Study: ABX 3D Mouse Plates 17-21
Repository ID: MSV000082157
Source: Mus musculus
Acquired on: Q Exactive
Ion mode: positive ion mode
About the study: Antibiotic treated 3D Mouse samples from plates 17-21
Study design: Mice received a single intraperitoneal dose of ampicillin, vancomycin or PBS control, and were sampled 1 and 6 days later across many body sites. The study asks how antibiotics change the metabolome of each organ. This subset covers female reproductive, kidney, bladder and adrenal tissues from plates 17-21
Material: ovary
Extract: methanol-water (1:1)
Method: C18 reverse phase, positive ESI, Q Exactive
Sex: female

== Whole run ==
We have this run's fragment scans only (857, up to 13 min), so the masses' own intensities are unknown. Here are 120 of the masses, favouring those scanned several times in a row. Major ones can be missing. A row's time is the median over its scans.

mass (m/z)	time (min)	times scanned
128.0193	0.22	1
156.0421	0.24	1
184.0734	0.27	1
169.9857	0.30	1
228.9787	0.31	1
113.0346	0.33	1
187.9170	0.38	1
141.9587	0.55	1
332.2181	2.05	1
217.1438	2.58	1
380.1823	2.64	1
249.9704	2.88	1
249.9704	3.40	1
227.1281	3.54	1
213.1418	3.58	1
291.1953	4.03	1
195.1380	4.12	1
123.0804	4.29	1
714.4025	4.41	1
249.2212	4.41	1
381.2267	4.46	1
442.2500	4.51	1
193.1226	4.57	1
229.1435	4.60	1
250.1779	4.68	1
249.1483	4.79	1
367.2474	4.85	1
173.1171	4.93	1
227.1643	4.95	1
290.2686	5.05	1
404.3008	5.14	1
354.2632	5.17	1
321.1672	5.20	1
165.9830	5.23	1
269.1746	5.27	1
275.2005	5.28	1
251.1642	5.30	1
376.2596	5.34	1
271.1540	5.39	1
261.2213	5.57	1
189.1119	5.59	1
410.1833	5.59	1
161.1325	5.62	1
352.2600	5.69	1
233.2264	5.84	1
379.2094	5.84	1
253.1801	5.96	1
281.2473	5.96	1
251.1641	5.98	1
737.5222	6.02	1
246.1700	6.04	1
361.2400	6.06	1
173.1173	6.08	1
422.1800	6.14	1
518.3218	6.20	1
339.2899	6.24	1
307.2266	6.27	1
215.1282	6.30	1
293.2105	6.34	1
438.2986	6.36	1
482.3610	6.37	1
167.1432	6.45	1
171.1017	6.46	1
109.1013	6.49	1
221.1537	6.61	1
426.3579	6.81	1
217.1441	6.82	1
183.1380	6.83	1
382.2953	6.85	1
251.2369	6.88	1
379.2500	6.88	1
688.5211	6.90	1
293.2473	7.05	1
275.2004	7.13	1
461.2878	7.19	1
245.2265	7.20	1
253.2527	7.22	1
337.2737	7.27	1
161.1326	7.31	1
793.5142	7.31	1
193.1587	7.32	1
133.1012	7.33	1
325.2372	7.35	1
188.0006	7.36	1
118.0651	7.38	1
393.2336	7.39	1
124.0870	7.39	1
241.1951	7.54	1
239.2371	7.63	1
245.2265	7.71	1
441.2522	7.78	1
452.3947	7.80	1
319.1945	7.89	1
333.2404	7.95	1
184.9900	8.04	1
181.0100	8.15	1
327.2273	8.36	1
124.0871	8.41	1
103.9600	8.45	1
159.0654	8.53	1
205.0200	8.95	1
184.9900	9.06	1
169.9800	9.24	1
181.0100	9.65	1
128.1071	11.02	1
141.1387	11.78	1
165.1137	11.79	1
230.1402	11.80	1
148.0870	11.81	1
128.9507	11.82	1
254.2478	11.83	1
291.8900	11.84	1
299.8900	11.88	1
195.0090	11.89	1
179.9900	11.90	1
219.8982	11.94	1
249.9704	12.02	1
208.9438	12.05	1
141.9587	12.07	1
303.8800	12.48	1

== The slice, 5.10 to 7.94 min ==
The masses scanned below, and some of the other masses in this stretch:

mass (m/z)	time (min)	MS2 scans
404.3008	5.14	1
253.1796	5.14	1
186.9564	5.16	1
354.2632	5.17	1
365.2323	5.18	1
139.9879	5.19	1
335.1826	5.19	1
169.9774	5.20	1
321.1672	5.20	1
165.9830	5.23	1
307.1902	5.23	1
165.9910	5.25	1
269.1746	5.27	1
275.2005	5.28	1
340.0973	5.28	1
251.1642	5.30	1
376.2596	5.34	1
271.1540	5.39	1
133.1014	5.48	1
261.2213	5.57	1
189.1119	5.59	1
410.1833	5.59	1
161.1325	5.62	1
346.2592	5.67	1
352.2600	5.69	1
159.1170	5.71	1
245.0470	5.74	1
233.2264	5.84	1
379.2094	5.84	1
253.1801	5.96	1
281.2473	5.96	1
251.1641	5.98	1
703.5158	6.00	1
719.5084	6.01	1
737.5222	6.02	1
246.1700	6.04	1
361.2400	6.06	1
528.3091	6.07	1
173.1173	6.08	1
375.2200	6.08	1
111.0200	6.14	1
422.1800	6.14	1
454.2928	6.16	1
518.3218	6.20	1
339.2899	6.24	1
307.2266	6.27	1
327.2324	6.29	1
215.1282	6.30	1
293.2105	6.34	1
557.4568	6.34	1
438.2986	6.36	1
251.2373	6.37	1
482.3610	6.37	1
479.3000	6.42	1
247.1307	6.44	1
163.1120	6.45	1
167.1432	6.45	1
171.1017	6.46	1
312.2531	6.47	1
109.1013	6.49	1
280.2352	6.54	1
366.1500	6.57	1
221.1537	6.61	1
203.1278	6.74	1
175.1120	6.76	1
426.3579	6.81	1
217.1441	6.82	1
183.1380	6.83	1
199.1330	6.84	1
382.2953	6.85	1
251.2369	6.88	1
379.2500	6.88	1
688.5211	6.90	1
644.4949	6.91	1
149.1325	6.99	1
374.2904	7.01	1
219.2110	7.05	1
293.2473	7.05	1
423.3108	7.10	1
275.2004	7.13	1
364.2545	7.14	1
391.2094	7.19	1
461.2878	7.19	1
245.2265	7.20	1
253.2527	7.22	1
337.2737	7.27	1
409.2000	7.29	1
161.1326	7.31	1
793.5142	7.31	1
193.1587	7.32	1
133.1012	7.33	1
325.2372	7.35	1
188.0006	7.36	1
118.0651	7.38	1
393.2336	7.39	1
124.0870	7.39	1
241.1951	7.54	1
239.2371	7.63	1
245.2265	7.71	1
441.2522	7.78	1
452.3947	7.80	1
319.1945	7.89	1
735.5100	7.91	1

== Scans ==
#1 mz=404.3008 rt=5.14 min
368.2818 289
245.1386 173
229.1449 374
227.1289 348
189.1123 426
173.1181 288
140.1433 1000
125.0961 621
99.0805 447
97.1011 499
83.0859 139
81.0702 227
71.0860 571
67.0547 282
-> Best ion formula, uncertain: C21H42NO6+. Confidence 0.75.
Assigned peaks: 67.0547 C5H7+ | 71.0860 C5H11+ | 81.0702 C6H9+ | 83.0859 C6H11+ | 97.1011 C7H13+ | 99.0805 C6H11O+ | 125.0961 C8H13O+ | 140.1433 C9H18N+ | 173.1181 C9H17O3+ | 189.1123 C9H17O4+ | 245.1386 C12H21O5+

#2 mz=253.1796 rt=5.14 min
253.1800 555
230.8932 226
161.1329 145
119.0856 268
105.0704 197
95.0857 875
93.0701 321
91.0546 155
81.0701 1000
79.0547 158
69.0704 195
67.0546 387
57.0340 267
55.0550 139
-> The ion is C15H25O3+. Confidence 1.00.
Assigned peaks: 55.0550 C4H7+ | 57.0340 C3H5O+ | 67.0546 C5H7+ | 69.0704 C5H9+ | 79.0547 C6H7+ | 81.0701 C6H9+ | 91.0546 C7H7+ | 93.0701 C7H9+ | 95.0857 C7H11+ | 105.0704 C8H9+ | 119.0856 C9H11+ | 161.1329 C12H17+ (C3H8O3 lost) | 253.1800 precursor

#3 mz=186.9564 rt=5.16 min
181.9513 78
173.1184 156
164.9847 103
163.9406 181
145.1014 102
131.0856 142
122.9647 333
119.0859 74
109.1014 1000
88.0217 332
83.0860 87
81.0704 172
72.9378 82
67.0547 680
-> Reads as inorganic or metal-containing ion. This scan alone may not settle the call. Confidence 0.78.

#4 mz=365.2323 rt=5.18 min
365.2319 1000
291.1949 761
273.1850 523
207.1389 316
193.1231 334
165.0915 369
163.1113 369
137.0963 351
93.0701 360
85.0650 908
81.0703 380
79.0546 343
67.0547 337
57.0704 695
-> The ion is C21H33O5+. This scan alone may not settle the call. Confidence 0.95.
Assigned peaks: 57.0704 C4H9+ | 67.0547 C5H7+ | 79.0546 C6H7+ | 81.0703 C6H9+ | 85.0650 C5H9O+ | 93.0701 C7H9+ | 137.0963 C9H13O+ | 163.1113 C11H15O+ | 165.0915 C10H13O2+ | 193.1231 C12H17O2+ | 207.1389 C13H19O2+ | 273.1850 C18H25O2+ (C3H8O3 lost) | 291.1949 C18H27O3+ (C3H6O2 lost) | 365.2319 precursor

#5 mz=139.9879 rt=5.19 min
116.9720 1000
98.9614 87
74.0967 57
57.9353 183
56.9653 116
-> Reads as inorganic or metal-containing ion. Confidence 0.80.

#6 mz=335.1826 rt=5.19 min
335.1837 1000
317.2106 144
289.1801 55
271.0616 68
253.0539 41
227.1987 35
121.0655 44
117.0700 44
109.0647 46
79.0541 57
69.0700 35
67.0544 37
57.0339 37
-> Best ion formula, uncertain: C17H28NaO5+. Another ion of the same compound would help confirm this.

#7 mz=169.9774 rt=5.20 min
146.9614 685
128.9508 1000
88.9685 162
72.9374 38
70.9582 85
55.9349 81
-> Reads as inorganic or metal-containing ion. Confidence 0.80.

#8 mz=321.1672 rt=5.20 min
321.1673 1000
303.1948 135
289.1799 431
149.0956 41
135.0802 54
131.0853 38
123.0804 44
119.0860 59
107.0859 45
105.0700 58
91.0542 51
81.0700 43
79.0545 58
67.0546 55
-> Best ion formula, uncertain: C16H26NaO5+. Another ion of the same compound would help confirm this.

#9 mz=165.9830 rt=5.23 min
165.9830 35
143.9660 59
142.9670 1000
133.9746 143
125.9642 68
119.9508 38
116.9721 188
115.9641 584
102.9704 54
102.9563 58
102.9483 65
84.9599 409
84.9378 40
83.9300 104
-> Reads as inorganic or metal-containing ion. Confidence 0.80.

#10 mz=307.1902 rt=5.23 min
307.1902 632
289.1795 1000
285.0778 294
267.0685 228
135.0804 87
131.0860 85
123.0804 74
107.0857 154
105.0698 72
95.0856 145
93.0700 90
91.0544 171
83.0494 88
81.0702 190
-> Likely the lipid FA 18:5;O2 (C18H26O4, [M+H]+). Confidence 0.78.
Assigned peaks: 81.0702 C6H9+ | 83.0494 C5H7O+ | 91.0544 C7H7+ | 93.0700 C7H9+ | 95.0856 C7H11+ | 105.0698 C8H9+ | 107.0857 C8H11+ | 123.0804 C8H11O+ | 131.0860 C10H11+ | 135.0804 C9H11O+ | 289.1795 C18H25O3+ (H2O lost) | 307.1902 precursor

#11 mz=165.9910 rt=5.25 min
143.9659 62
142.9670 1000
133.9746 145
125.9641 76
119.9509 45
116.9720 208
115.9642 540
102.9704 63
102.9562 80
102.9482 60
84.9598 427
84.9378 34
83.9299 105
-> Reads as inorganic or metal-containing ion. Confidence 0.80.

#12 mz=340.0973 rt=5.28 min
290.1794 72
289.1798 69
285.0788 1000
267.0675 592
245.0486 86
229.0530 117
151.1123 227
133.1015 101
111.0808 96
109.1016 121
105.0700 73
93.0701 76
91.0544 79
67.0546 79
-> Candidate ion formulas, none certain: C22H14NO3+, score 0.66. Fragments with one fitting formula: 133.1015 C10H13+, 111.0808 C7H11O+, 109.1016 C8H13+, 105.0700 C8H9+, 93.0701 C7H9+, 91.0544 C7H7+, 67.0546 C5H7+.

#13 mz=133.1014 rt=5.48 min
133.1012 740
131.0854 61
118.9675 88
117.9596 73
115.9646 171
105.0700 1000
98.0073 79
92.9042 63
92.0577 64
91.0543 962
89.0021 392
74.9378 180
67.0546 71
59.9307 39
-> Likely formula C10H14O ([M+H-H2O]+, ion C10H13+). This scan alone may not settle the call. Confidence 0.89.
Assigned peaks: 67.0546 C5H7+ (C5H6 lost) | 91.0543 C7H7+ (C3H6 lost) | 105.0700 C8H9+ (C2H4 lost) | 133.1012 precursor
Chance of each structure for C10H14O [M+H-H2O]+: 4-tert-Butylphenol, CC(C)(C)c1ccc(O)cc1 (12%) | p-Cymen-8-ol, Cc1ccc(C(C)(C)O)cc1 (4%) | Cuminyl alcohol, CC(C)c1ccc(CO)cc1 (3%) | not listed (81%)

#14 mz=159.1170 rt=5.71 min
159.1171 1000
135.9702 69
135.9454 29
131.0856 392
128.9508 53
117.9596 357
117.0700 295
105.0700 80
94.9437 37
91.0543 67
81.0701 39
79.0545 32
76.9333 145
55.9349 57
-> The ion is C12H15+. Confidence 0.96.
Assigned peaks: 79.0545 C6H7+ (C6H8 lost) | 81.0701 C6H9+ (C6H6 lost) | 91.0543 C7H7+ (C5H8 lost) | 105.0700 C8H9+ (C4H6 lost) | 117.0700 C9H9+ (C3H6 lost) | 131.0856 C10H11+ (C2H4 lost) | 159.1171 precursor

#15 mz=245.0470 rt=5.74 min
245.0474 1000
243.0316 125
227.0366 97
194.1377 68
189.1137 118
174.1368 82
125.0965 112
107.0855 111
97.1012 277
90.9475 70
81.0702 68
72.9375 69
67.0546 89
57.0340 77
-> Neutral losses: H2O to 227.0366. Fragments with one fitting formula: 125.0965 C8H13O+, 107.0855 C8H11+, 81.0702 C6H9+, 67.0546 C5H7+, 57.0340 C3H5O+.

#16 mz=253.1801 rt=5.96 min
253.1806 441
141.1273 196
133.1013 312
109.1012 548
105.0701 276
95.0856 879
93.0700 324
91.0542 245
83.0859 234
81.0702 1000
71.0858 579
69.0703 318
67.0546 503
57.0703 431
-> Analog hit: MG 12:0 | [M+H-H2O]+ | delta -4.0313 | -H4. That gives C15H25O3+. The link is tentative.
Assigned peaks: 57.0703 C4H9+ | 67.0546 C5H7+ | 69.0703 C5H9+ | 71.0858 C5H11+ | 81.0702 C6H9+ | 83.0859 C6H11+ | 91.0542 C7H7+ | 93.0700 C7H9+ | 95.0856 C7H11+ | 105.0701 C8H9+ | 109.1012 C8H13+ | 133.1013 C10H13+ | 253.1806 precursor

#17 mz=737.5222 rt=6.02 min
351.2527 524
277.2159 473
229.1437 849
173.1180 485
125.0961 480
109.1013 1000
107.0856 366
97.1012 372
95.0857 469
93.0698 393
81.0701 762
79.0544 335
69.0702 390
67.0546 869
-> The ion is C42H73O10+. Confidence 0.93.
Assigned peaks: 67.0546 C5H7+ | 69.0702 C5H9+ | 79.0544 C6H7+ | 81.0701 C6H9+ | 93.0698 C7H9+ | 95.0857 C7H11+ | 97.1012 C7H13+ | 107.0856 C8H11+ | 109.1013 C8H13+ | 125.0961 C8H13O+ | 173.1180 C9H17O3+ | 229.1437 C12H21O4+ | 277.2159 C18H29O2+ | 351.2527 C21H35O4+

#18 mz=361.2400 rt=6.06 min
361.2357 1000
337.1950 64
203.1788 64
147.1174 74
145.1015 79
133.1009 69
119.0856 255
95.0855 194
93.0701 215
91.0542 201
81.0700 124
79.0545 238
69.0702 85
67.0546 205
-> Candidate ion formulas, none certain: C19H37O4S+, score 0.10. Fragments with one fitting formula: 147.1174 C11H15+, 145.1015 C11H13+, 133.1009 C10H13+, 119.0856 C9H11+, 95.0855 C7H11+, 93.0701 C7H9+, 91.0542 C7H7+, 81.0700 C6H9+, 79.0545 C6H7+, 69.0702 C5H9+, 67.0546 C5H7+. Possible markers: 91.0542 (benzyl or tropylium).

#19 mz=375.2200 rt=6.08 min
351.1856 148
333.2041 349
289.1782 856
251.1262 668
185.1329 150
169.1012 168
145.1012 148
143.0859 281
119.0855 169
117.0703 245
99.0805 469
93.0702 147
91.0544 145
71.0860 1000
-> Fragments with one fitting formula: 169.1012 C13H13+, 145.1012 C11H13+, 143.0859 C11H11+, 119.0855 C9H11+, 117.0703 C9H9+, 99.0805 C6H11O+, 93.0702 C7H9+, 91.0544 C7H7+, 71.0860 C5H11+.

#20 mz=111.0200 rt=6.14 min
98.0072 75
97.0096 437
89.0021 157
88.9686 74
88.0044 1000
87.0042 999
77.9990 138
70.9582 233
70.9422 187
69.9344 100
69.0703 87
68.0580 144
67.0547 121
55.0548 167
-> Unassigned.

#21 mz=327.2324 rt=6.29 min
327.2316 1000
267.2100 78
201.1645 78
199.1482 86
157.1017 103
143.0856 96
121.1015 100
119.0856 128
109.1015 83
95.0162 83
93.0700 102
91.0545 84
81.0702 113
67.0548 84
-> The ion is C22H31O2+. Confidence 0.95.
Assigned peaks: 67.0548 C5H7+ | 81.0702 C6H9+ | 91.0545 C7H7+ | 93.0700 C7H9+ | 109.1015 C8H13+ | 119.0856 C9H11+ | 121.1015 C9H13+ | 143.0856 C11H11+ | 157.1017 C12H13+ | 199.1482 C15H19+ | 201.1645 C15H21+ | 267.2100 C20H27+ (C2H4O2 lost) | 327.2316 precursor

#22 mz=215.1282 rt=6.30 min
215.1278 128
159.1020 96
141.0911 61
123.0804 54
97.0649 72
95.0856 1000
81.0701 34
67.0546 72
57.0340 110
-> Likely formula C11H18O4 ([M+H]+, ion C11H19O4+). Confidence 0.89.
Assigned peaks: 57.0340 C3H5O+ | 67.0546 C5H7+ | 95.0856 C7H11+ | 97.0649 C6H9O+ | 123.0804 C8H11O+ (C3H8O3 lost) | 141.0911 C8H13O2+ (C3H6O2 lost) | 159.1020 C8H15O3+ (C3H4O lost) | 215.1278 precursor

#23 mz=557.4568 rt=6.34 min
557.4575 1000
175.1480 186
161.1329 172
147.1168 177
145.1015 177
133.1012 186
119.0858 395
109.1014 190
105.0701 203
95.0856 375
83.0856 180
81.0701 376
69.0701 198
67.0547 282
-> The ion is C36H61O4+. Confidence 1.00.
Assigned peaks: 67.0547 C5H7+ | 69.0701 C5H9+ | 81.0701 C6H9+ | 83.0856 C6H11+ | 95.0856 C7H11+ | 105.0701 C8H9+ | 109.1014 C8H13+ | 119.0858 C9H11+ | 133.1012 C10H13+ | 145.1015 C11H13+ | 147.1168 C11H15+ | 161.1329 C12H17+ | 175.1480 C13H19+ | 557.4575 precursor

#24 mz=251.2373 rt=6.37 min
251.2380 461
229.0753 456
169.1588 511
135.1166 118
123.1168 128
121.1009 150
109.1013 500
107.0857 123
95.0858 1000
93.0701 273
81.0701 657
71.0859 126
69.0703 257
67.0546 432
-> Likely formula C17H30O ([M+H]+, ion C17H31O+). Confidence 0.82.
Assigned peaks: 67.0546 C5H7+ | 69.0703 C5H9+ | 71.0859 C5H11+ | 81.0701 C6H9+ | 93.0701 C7H9+ | 95.0858 C7H11+ | 107.0857 C8H11+ | 109.1013 C8H13+ | 121.1009 C9H13+ | 123.1168 C9H15+ | 135.1166 C10H15+ | 169.1588 C11H21O+ (C6H10 lost) | 251.2380 precursor
Chance of each structure for C17H30O [M+H]+: CCCCCCCCC(=O)C=CC1CCCCC1 (in silico) (11%) | not listed (89%)

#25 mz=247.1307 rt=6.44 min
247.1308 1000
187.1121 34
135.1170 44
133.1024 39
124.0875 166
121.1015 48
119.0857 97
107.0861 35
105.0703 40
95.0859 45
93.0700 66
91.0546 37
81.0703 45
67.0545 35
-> The ion is C13H20NaO3+. Another ion of the same compound would help confirm this. Confidence 0.97.
Assigned peaks: 67.0545 C5H7+ | 81.0703 C6H9+ | 91.0546 C7H7+ | 93.0700 C7H9+ | 95.0859 C7H11+ | 105.0703 C8H9+ | 107.0861 C8H11+ | 119.0857 C9H11+ | 121.1015 C9H13+ | 135.1170 C10H15+ | 187.1121 C13H15O+ | 247.1308 precursor

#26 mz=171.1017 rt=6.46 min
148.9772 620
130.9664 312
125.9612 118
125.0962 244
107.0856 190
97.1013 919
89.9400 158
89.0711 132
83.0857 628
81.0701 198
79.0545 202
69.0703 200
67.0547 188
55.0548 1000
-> The ion is C9H15O3+. Confidence 1.00. Class: Lactones.
Assigned peaks: 55.0548 C4H7+ | 67.0547 C5H7+ | 69.0703 C5H9+ | 79.0545 C6H7+ (C3H8O3 lost) | 81.0701 C6H9+ (C3H6O3 lost) | 83.0857 C6H11+ (C3H4O3 lost) | 97.1013 C7H13+ (C2H2O3 lost) | 107.0856 C8H11+ (CH2O2 + H2O lost) | 125.0962 C8H13O+ (CH2O2 lost)

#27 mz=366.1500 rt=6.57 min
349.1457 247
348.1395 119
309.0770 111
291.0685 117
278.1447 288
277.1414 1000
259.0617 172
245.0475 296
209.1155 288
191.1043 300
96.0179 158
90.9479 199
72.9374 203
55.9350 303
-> Neutral losses: H2O to 348.1395.

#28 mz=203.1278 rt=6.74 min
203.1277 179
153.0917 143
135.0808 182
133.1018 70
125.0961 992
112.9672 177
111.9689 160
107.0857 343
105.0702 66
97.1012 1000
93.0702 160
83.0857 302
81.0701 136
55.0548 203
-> The ion is C10H19O4+. Confidence 1.00.
Assigned peaks: 55.0548 C4H7+ | 81.0701 C6H9+ | 83.0857 C6H11+ | 93.0702 C7H9+ | 97.1012 C7H13+ | 105.0702 C8H9+ | 107.0857 C8H11+ | 125.0961 C8H13O+ (C2H6O3 lost) | 135.0808 C9H11O+ | 153.0917 C9H13O2+ | 203.1277 precursor

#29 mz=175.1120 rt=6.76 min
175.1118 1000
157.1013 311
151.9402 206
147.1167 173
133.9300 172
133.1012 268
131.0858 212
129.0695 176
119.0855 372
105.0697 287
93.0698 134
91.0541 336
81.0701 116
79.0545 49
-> The ion is C12H15O+. May be an in-source fragment. Confidence 1.00.
Assigned peaks: 79.0545 C6H7+ (C6H8O lost) | 81.0701 C6H9+ (C6H6O lost) | 91.0541 C7H7+ (C5H8O lost) | 93.0698 C7H9+ (C5H6O lost) | 105.0697 C8H9+ (C4H6O lost) | 119.0855 C9H11+ (C3H4O lost) | 129.0695 C10H9+ (C2H6O lost) | 131.0858 C10H11+ (C2H4O lost) | 133.1012 C10H13+ (C2H2O lost) | 147.1167 C11H15+ (CO lost) | 157.1013 C12H13+ (H2O lost) | 175.1118 precursor

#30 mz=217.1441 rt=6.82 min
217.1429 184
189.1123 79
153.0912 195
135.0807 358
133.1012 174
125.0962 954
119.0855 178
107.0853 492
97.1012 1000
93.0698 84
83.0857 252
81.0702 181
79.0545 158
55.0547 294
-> Tentatively azelaic acid monoethyl ester, CCOC(=O)CCCCCCCC(=O)O (C11H20O4, [M+H]+). Confidence 0.52.
Assigned peaks: 55.0547 C4H7+ | 79.0545 C6H7+ | 81.0702 C6H9+ | 83.0857 C6H11+ | 93.0698 C7H9+ | 97.1012 C7H13+ | 107.0853 C8H11+ | 119.0855 C9H11+ | 125.0962 C8H13O+ (C3H8O3 lost) | 133.1012 C10H13+ | 135.0807 C9H11O+ | 153.0912 C9H13O2+ | 189.1123 C9H17O4+ (C2H4 lost) | 217.1429 precursor
Chance of each structure for C11H20O4 [M+H]+: azelaic acid monoethyl ester, CCOC(=O)CCCCCCCC(=O)O (52%) | Undecanedioic acid, O=C(O)CCCCCCCCCC(=O)O (3%) | not listed (45%)

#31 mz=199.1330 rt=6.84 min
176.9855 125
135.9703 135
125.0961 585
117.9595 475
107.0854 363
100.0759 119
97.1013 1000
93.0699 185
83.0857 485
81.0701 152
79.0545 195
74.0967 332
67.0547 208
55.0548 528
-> Elutes with scan 30, and the two masses fit one molecule, C11H20O4, as [M+H]+ there and [M+H-H2O]+ here. That would make the ion C11H19O3+.
Assigned peaks: 55.0548 C4H7+ | 67.0547 C5H7+ | 79.0545 C6H7+ | 81.0701 C6H9+ | 83.0857 C6H11+ | 93.0699 C7H9+ | 97.1013 C7H13+ | 107.0854 C8H11+ (C3H8O3 lost) | 125.0961 C8H13O+ (C3H6O2 lost)
Chance of each structure for C11H20O4 [M+H-H2O]+: azelaic acid monoethyl ester, CCOC(=O)CCCCCCCC(=O)O (28%) | not listed (72%)

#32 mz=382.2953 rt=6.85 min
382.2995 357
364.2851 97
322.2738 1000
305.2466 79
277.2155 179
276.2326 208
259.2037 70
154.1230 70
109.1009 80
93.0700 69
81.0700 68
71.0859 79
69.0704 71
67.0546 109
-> The ion is C22H40NO4+. Confidence 0.99.
Assigned peaks: 67.0546 C5H7+ | 69.0704 C5H9+ | 71.0859 C5H11+ | 81.0700 C6H9+ | 93.0700 C7H9+ | 109.1009 C8H13+ | 154.1230 C9H16NO+ | 276.2326 C18H30NO+ | 277.2155 C18H29O2+ | 322.2738 C20H36NO2+ (C2H4O2 lost) | 364.2851 C22H38NO3+ (H2O lost) | 382.2995 precursor

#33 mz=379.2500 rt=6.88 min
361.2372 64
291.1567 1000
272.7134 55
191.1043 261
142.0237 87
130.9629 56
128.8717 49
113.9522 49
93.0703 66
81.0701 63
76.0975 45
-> Fragments with one fitting formula: 93.0703 C7H9+, 81.0701 C6H9+.

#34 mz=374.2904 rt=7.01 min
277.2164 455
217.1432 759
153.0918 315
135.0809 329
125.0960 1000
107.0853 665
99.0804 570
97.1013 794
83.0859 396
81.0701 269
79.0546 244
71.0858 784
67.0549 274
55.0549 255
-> Likely formula C20H36O5 ([M+NH4]+, ion C20H40NO5+). Confidence 0.71.
Assigned peaks: 55.0549 C4H7+ | 67.0549 C5H7+ | 71.0858 C5H11+ | 79.0546 C6H7+ | 81.0701 C6H9+ | 83.0859 C6H11+ | 97.1013 C7H13+ | 99.0804 C6H11O+ | 107.0853 C8H11+ | 125.0960 C8H13O+ | 135.0809 C9H11O+ | 153.0918 C9H13O2+ | 217.1432 C11H21O4+ | 277.2164 C18H29O2+

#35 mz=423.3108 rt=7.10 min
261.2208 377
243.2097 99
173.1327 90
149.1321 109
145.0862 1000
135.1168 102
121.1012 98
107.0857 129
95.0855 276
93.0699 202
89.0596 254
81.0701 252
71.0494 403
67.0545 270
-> The ion is C25H43O5+. Confidence 1.00.
Assigned peaks: 67.0545 C5H7+ | 71.0494 C4H7O+ | 81.0701 C6H9+ | 93.0699 C7H9+ | 95.0855 C7H11+ | 107.0857 C8H11+ | 121.1012 C9H13+ | 135.1168 C10H15+ | 145.0862 C7H13O3+ | 149.1321 C11H17+ | 173.1327 C13H17+ | 261.2208 C18H29O+

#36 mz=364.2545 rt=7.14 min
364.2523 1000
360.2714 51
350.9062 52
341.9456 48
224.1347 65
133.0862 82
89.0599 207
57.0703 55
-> Fragments with one fitting formula: 133.0862 C6H13O3+, 89.0599 C4H9O2+, 57.0703 C4H9+. Possible markers: 133.0862 (polyethylene glycol unit), 89.0599 (polyethylene glycol unit).

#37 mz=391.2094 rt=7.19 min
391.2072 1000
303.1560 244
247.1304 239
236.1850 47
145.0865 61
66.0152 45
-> The ion is C20H32NaO6+. Confidence 0.97.
Assigned peaks: 145.0865 C7H13O3+ | 247.1304 C13H20NaO3+ | 303.1560 C16H24NaO4+ (C4H8O2 lost) | 391.2072 precursor

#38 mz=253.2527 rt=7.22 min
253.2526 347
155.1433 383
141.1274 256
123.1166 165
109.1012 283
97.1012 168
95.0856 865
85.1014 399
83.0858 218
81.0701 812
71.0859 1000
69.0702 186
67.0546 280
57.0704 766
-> The ion is C17H33O+. Confidence 1.00. Class: Fatty Acyls.
Assigned peaks: 57.0704 C4H9+ | 67.0546 C5H7+ | 69.0702 C5H9+ | 71.0859 C5H11+ | 81.0701 C6H9+ | 83.0858 C6H11+ | 85.1014 C6H13+ | 95.0856 C7H11+ | 97.1012 C7H13+ | 109.1012 C8H13+ | 123.1166 C9H15+ | 141.1274 C9H17O+ | 155.1433 C10H19O+ (C7H14 lost) | 253.2526 precursor

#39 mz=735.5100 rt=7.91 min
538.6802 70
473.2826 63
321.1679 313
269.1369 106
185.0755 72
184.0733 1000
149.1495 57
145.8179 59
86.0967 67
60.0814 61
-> Fragments with one fitting formula: 86.0967 C5H12N+, 60.0814 C3H10N+.

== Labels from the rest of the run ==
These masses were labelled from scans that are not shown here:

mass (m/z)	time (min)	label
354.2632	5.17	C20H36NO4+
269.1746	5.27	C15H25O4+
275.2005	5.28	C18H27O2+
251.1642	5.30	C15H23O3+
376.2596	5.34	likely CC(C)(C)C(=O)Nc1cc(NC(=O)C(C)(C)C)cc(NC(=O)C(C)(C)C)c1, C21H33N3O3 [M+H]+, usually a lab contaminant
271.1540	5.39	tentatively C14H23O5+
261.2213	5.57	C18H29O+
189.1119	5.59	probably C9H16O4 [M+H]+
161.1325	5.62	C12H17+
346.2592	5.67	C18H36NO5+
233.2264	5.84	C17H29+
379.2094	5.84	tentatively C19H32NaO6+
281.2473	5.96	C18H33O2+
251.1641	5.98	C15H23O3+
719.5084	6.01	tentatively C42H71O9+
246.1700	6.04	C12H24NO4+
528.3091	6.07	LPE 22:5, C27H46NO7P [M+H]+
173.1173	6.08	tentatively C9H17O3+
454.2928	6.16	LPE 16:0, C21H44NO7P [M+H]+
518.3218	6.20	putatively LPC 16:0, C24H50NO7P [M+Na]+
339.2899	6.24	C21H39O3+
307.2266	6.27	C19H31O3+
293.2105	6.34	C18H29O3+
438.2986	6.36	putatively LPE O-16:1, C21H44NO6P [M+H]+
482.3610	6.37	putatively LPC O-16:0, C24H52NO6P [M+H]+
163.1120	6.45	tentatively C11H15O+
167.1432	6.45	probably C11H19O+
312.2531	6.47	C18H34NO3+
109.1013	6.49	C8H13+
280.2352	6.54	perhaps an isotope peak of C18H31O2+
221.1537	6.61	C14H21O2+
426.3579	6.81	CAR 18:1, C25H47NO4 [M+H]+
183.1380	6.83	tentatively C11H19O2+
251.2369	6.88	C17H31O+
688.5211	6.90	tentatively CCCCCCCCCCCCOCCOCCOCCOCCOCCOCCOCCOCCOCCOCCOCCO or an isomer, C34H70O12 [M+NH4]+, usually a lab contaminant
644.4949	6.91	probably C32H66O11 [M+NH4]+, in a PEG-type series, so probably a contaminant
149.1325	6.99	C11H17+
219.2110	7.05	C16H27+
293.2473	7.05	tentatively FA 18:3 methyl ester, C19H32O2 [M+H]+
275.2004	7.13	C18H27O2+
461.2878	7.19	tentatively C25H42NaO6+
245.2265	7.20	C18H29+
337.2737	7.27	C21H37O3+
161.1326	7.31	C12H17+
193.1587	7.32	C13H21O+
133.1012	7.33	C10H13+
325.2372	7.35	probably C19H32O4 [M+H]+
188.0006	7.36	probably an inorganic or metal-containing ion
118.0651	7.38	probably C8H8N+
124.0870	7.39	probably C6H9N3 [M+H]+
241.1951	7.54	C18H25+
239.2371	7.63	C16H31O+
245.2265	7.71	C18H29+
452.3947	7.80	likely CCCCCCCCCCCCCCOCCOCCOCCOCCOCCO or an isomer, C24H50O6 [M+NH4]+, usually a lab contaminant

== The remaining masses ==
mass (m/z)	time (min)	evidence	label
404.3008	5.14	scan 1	tentatively C21H42NO6+
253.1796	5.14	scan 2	C15H25O3+
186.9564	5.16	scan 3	probably an inorganic or metal-containing ion
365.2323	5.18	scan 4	probably C21H33O5+
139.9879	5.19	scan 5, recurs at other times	probably an inorganic or metal-containing ion (perhaps background, or a peak's tail)
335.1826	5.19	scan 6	tentatively C17H28NaO5+
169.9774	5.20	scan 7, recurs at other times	probably an inorganic or metal-containing ion (perhaps background, or a peak's tail)
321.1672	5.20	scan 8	tentatively C16H26NaO5+
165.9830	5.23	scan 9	probably an inorganic or metal-containing ion
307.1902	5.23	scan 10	likely FA 18:5;O2, C18H26O4 [M+H]+
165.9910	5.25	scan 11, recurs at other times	probably an inorganic or metal-containing ion (perhaps background, or a peak's tail)
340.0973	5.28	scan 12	unknown
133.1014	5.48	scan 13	probably C10H14O [M+H-H2O]+
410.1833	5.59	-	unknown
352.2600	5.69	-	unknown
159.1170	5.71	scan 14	C12H15+
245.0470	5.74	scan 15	unknown
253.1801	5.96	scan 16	C15H25O3+
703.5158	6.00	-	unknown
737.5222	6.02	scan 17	C42H73O10+
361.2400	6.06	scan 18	unknown
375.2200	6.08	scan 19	unknown
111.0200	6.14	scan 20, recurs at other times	unknown (perhaps background, or a peak's tail)
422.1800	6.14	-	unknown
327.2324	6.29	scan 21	C22H31O2+
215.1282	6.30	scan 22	probably C11H18O4 [M+H]+
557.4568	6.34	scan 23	C36H61O4+
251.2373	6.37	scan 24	probably C17H30O [M+H]+
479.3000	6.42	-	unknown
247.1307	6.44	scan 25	probably C13H20NaO3+
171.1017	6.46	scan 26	C9H15O3+
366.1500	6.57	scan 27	unknown
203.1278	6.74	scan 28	C10H19O4+
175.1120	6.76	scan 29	C12H15O+
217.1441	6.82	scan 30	tentatively azelaic acid monoethyl ester, C11H20O4 [M+H]+
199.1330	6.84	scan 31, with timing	probably [M+H-H2O]+ of the molecule that gives 217.1441 (tentatively azelaic acid monoethyl ester)
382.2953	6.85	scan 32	C22H40NO4+
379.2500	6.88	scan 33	unknown
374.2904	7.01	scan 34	probably C20H36O5 [M+NH4]+
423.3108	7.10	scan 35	C25H43O5+
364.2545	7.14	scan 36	unknown
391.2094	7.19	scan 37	C20H32NaO6+
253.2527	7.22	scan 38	C17H33O+
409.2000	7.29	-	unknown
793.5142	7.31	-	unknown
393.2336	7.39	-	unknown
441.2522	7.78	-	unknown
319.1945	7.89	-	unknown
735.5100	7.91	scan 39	unknown

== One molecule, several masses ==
- At 6.82 min, 2 masses probably come from one molecule, tentatively azelaic acid monoethyl ester (C11H20O4): 217.1441 [M+H]+ and 199.1330 [M+H-H2O]+.